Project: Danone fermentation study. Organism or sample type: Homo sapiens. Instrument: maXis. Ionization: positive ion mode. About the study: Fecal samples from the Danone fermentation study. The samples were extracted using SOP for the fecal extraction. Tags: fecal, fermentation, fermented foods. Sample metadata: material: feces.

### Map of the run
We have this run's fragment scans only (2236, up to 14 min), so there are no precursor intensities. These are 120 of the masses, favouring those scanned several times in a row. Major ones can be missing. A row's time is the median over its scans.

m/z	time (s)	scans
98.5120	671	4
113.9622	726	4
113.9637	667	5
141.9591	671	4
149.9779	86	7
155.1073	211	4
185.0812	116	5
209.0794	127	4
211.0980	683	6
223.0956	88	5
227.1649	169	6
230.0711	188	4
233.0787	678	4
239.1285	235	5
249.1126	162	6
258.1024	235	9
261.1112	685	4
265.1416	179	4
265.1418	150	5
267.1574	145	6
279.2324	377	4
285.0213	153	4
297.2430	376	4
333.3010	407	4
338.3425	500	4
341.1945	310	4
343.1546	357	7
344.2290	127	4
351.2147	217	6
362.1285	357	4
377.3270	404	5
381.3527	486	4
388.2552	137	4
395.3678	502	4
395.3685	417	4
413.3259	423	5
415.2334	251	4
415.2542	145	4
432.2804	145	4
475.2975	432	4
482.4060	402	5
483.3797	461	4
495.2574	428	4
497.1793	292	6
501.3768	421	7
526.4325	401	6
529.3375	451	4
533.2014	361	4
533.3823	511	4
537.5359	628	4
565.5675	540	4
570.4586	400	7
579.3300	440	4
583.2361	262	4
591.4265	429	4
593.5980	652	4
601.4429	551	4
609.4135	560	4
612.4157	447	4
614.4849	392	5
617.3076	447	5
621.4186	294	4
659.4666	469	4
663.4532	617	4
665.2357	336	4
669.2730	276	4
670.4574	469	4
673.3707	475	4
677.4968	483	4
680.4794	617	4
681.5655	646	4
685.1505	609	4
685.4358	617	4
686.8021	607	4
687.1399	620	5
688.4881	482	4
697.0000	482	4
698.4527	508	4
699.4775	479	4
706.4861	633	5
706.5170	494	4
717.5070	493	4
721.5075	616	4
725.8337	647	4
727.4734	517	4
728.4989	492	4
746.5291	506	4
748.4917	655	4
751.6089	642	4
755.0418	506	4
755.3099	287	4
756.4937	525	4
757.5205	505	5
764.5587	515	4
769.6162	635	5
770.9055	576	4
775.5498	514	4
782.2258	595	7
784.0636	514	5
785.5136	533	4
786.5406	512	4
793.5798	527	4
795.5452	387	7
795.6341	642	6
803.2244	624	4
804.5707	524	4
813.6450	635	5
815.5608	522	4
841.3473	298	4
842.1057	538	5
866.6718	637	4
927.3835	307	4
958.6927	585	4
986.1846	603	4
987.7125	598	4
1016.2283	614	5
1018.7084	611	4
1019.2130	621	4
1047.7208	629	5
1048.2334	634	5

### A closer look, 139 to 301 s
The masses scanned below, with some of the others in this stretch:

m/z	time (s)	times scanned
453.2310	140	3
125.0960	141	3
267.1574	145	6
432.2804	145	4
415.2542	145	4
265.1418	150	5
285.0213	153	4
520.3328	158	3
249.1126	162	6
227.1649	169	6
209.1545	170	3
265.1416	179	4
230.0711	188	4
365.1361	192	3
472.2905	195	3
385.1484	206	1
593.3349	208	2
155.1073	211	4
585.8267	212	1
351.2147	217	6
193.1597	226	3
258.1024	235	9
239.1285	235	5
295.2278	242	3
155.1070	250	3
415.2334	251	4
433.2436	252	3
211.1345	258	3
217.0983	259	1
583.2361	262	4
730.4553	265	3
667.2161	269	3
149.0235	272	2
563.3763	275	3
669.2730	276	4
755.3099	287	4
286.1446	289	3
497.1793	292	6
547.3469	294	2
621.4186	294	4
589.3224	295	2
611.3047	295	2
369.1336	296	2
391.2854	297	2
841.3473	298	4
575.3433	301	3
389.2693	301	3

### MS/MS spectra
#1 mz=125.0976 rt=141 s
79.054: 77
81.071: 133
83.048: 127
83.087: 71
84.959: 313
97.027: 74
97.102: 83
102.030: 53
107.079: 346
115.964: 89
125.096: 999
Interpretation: Precursor loses CO to 97.102, C2H2O to 83.087, C2H6O to 79.054. By mass alone: 97.102 C7H13+, 79.054 C6H7+. Formula: undetermined. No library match.

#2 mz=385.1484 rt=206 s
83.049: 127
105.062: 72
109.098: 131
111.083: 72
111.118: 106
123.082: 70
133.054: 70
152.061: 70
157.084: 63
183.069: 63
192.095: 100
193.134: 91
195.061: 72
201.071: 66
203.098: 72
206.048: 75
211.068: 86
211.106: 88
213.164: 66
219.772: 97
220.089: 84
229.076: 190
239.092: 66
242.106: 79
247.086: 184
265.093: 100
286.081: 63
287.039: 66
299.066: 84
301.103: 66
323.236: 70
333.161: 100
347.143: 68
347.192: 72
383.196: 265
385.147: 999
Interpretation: Precursor loses C6H10O4 to 239.092. By mass alone: 111.118 C8H15+, 83.049 C5H7O+. Formula: undetermined. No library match.

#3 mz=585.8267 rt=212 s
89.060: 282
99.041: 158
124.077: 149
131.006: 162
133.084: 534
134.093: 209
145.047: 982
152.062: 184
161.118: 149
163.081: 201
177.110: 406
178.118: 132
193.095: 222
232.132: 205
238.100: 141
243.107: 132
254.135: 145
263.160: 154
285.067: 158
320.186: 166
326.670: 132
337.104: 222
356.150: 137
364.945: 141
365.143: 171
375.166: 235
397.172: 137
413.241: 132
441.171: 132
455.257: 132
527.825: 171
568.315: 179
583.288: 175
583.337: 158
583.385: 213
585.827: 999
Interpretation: By mass alone: 161.118 C8H17O3+, 89.060 C4H9O2+. Commonly read as 89.060 (polyethylene glycol unit), though other structures fit. Formula: undetermined. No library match.

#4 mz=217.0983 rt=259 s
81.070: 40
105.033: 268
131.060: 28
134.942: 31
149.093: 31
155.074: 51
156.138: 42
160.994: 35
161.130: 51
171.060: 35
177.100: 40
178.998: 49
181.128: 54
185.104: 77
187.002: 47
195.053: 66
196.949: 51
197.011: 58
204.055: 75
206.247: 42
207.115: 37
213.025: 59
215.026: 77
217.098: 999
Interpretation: Best ion formula, uncertain: C12H13N2O2+. This scan alone may not settle the call.

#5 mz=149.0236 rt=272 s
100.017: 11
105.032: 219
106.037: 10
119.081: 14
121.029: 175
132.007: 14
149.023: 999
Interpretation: Composition C8H5O3+; not identified further.
Fragment ions: 105.032 C7H5O+ loss of CO2 | 121.029 C7H5O2+ loss of CO | 149.023 precursor

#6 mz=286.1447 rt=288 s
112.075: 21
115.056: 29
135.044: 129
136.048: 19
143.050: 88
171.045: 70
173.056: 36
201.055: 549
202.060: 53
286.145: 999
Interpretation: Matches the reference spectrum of Piperine. Formula C17H19NO3, ion [M+H]+, structure O=C(C=CC=Cc1ccc2c(c1)OCO2)N1CCCCC1. Regioisomers cannot be ruled out by MS2.
Fragment ions: 112.075 C6H10NO+ (*C(=O)N1CCCCC1) | 135.044 C8H7O2+ | 143.050 C10H7O+ | 171.045 C11H7O2+ | 201.055 C12H9O3+ (*C(=O)C=CC=Cc1ccc2c(c1)OCO2) | 286.145 precursor

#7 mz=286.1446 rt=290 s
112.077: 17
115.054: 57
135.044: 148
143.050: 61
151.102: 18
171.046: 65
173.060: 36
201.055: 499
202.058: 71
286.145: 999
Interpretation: Piperine, C17H19NO3, [M+H]+, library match (level 2). SMILES O=C(C=CC=Cc1ccc2c(c1)OCO2)N1CCCCC1 Stereochemistry is not determined.
Fragment ions: 115.054 C9H7+ | 135.044 C8H7O2+ | 173.060 C11H9O2+ (*C=CC=Cc1ccc2c(c1)OCO2) | 201.055 C12H9O3+ (*C(=O)C=CC=Cc1ccc2c(c1)OCO2) | 286.145 precursor

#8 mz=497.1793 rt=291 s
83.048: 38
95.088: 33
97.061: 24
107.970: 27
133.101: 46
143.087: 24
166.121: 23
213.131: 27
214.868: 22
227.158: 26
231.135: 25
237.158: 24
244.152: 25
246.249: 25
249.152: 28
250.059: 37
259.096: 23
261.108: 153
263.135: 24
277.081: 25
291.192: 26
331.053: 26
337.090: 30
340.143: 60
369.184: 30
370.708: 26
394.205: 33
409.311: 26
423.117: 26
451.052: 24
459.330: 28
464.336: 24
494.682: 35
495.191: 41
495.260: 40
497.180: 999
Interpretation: Best ion formula, uncertain: C25H30NaO9+. This scan alone may not settle the call.

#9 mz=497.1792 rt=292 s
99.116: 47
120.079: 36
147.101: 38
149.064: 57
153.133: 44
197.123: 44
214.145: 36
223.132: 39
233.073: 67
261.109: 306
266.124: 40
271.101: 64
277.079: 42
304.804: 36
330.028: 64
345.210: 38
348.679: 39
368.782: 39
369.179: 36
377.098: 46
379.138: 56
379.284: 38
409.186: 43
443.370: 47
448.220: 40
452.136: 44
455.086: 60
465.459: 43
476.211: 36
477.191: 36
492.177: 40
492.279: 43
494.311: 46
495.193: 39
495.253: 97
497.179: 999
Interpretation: By mass alone: 99.116 C7H15+. Formula: undetermined. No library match.

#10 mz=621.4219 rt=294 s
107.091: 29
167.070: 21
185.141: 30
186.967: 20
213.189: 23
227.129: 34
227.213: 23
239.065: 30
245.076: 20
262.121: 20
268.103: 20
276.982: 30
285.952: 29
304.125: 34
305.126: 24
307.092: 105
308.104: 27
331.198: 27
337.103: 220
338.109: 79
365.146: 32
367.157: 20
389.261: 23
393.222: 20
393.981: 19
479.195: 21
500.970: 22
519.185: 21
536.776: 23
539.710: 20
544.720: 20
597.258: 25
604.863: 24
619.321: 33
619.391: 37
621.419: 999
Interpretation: Best ion formula, uncertain: C30H62NaO11+. Another ion of the same compound would help confirm this.

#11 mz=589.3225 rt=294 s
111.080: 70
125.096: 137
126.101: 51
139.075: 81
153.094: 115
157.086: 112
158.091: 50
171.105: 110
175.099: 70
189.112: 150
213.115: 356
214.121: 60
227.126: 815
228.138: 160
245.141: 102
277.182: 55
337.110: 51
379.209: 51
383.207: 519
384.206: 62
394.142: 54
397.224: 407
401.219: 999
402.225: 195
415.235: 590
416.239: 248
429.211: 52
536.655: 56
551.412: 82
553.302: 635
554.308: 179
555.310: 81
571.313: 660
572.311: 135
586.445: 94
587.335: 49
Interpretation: Composition C29H49O12+; not identified further.

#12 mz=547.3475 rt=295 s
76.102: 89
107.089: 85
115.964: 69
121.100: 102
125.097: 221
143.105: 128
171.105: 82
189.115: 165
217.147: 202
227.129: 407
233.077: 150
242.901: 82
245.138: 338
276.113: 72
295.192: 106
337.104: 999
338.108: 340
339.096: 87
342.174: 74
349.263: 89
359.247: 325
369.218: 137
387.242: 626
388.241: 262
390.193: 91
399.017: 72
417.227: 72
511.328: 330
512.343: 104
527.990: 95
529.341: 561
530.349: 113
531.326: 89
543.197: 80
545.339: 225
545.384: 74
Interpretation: Best ion formula, uncertain: C28H51O10+. This scan alone may not settle the call. Much of the strong signal is not assigned to this ion.

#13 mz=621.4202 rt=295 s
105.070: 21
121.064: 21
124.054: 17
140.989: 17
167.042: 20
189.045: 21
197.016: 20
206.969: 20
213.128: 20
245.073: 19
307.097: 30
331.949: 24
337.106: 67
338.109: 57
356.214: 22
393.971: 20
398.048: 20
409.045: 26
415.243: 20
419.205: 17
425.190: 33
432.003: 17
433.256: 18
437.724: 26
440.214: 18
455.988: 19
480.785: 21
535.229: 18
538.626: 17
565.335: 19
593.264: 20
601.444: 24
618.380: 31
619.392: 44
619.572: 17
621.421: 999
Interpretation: Best ion formula, uncertain: C30H62NaO11+. Another ion of the same compound would help confirm this.

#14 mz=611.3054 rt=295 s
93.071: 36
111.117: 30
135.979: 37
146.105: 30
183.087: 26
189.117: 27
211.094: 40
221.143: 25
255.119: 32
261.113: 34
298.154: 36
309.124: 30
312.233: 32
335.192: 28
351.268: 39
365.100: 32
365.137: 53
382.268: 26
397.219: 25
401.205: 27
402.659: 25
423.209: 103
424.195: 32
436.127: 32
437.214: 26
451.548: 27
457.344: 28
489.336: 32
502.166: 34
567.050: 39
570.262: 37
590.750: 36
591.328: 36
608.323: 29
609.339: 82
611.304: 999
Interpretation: Composition C29H48NaO12+; not identified further. This scan alone may not settle the call.

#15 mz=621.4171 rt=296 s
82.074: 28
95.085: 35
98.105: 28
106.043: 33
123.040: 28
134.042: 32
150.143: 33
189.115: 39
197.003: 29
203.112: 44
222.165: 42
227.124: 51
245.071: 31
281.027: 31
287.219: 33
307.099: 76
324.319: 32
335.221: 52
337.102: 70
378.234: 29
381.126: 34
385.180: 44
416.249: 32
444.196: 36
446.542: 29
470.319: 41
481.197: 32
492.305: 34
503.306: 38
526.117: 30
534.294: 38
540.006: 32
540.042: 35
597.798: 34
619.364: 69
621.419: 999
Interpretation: Composition C30H62NaO11+; not identified further. Another ion of the same compound would help confirm this.

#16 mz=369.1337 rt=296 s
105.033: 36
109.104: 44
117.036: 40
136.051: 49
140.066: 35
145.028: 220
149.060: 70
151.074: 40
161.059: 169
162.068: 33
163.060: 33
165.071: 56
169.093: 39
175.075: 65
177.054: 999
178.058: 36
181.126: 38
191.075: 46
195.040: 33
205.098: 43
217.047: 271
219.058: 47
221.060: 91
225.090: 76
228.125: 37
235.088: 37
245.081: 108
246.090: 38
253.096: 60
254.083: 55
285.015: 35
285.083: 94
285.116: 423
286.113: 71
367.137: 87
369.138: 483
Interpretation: [M+H]+ of C21H20O6: curcumin, COc1cc(C=CC(=O)CC(=O)C=Cc2ccc(O)c(OC)c2)ccc1O, or an isomer much like it.
Structure candidates for C21H20O6 [M+H]+, most likely first: curcumin, COc1cc(C=CC(=O)CC(=O)C=Cc2ccc(O)c(OC)c2)ccc1O 0.45 | COc1ccc(C=CC(=O)CC(=O)C=Cc2ccc(O)c(OC)c2)cc1O 0.11 | COc1ccc(O)c(C=CC(=O)C=C(O)C=Cc2cc(OC)ccc2O)c1 0.04 | COc1cc(O)cc(C=CC(=O)CC(=O)C=Cc2ccc(O)c(OC)c2)c1 0.03 | not listed 0.37
Fragment ions: 145.028 C9H5O2+ | 149.060 C9H9O2+ | 161.059 C10H9O2+ | 165.071 C13H9+ | 175.075 C11H11O2+ | 177.054 C10H9O3+ | 221.060 C15H9O2+ | 225.090 C15H13O2+ | 245.081 C14H13O4+

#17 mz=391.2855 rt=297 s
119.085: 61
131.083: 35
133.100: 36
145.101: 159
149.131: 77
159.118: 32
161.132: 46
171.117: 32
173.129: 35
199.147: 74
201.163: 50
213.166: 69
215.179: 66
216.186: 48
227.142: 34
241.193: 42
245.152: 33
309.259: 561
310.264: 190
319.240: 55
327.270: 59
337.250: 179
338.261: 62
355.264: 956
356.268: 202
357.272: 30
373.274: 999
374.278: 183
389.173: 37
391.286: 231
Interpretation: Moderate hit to 12-Ketolithocholic acid, CC(CCC(=O)O)C1CCC2C3CCC4CC(O)CCC4(C)C3CC(=O)C12C; C24H38O4 as [M+H]+. The formula is firmer than the structure.
Fragment ions: 145.101 C11H13+ | 161.132 C12H17+ | 199.147 C15H19+ | 201.163 C15H21+ | 215.179 C16H23+ | 309.259 C23H33+ | 319.240 C24H31+ | 337.250 C24H33O+ loss of 3 H2O | 355.264 C24H35O2+ loss of 2 H2O | 373.274 C24H37O3+ loss of H2O | 391.286 precursor

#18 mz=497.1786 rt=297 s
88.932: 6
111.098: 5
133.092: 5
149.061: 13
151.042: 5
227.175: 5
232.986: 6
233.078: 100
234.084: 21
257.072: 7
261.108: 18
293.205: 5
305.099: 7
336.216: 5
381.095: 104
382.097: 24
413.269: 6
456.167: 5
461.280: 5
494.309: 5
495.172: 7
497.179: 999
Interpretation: Best ion formula, uncertain: C25H30NaO9+. This scan alone may not settle the call.
Fragment ions: 233.078 C11H14NaO4+ | 261.108 C13H18NaO4+ | 305.099 C14H18NaO6+ | 381.095 C19H18NaO7+ | 497.179 precursor

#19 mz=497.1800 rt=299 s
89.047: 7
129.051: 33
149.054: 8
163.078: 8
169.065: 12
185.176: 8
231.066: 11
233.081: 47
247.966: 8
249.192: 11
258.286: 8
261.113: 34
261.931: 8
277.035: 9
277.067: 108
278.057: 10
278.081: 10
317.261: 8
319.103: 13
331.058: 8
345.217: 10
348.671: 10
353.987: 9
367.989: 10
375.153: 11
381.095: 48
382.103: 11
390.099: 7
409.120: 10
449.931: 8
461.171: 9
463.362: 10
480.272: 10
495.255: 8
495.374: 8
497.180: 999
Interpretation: Best ion formula, uncertain: C25H30NaO9+. This scan alone may not settle the call.
Fragment ions: 129.051 C4H10NaO3+ | 169.065 C12H9O+ | 231.066 C13H11O4+ | 233.081 C13H13O4+ | 261.113 C15H17O4+ | 277.035 C13H9O7+ | 277.067 C12H14NaO6+ | 319.103 C13H19O9+ | 381.095 C19H18NaO7+ | 497.180 precursor

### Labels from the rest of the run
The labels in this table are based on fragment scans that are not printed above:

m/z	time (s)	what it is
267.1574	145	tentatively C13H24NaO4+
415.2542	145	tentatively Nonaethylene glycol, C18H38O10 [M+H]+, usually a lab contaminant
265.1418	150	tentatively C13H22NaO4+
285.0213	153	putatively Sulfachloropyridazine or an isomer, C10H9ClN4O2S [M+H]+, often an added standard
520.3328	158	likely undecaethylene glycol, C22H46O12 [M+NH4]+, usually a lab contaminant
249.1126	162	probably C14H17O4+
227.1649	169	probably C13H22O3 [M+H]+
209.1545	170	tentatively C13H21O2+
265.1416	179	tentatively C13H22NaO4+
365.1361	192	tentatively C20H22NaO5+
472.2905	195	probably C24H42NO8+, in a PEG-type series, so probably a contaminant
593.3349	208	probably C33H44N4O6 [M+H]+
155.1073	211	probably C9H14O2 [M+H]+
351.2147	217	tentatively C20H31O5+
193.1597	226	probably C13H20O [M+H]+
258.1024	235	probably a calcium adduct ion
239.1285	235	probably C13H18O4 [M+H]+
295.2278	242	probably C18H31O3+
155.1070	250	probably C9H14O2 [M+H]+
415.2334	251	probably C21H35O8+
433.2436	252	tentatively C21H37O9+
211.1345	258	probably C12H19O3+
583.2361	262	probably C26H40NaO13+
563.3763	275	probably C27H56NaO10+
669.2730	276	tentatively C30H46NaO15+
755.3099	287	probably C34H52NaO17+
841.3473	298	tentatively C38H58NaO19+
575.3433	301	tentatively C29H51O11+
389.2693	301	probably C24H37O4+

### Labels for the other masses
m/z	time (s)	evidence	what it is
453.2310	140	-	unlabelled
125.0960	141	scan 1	unlabelled
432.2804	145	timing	probably [M+NH4]+ of the molecule that gives 415.2542 (tentatively Nonaethylene glycol), usually a lab contaminant
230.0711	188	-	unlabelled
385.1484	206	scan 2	unlabelled
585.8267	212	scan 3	unlabelled
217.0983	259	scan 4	tentatively C12H13N2O2+
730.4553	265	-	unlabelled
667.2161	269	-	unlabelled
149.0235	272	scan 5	C8H5O3+
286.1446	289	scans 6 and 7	putatively Piperine, C17H19NO3 [M+H]+
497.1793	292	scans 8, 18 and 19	tentatively C25H30NaO9+
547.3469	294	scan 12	tentatively C28H51O10+ (the spectrum may be mixed)
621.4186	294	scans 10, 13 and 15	tentatively C30H62NaO11+
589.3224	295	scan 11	probably C29H49O12+
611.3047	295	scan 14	probably C29H48NaO12+
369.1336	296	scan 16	curcumin or an isomer, C21H20O6 [M+H]+
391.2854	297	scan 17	tentatively 12-Ketolithocholic acid or an isomer, C24H38O4 [M+H]+

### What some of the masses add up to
- At 145 s, 2 masses probably come from one molecule, tentatively Nonaethylene glycol (C18H38O10), usually a lab contaminant: 415.2542 [M+H]+ and 432.2804 [M+NH4]+.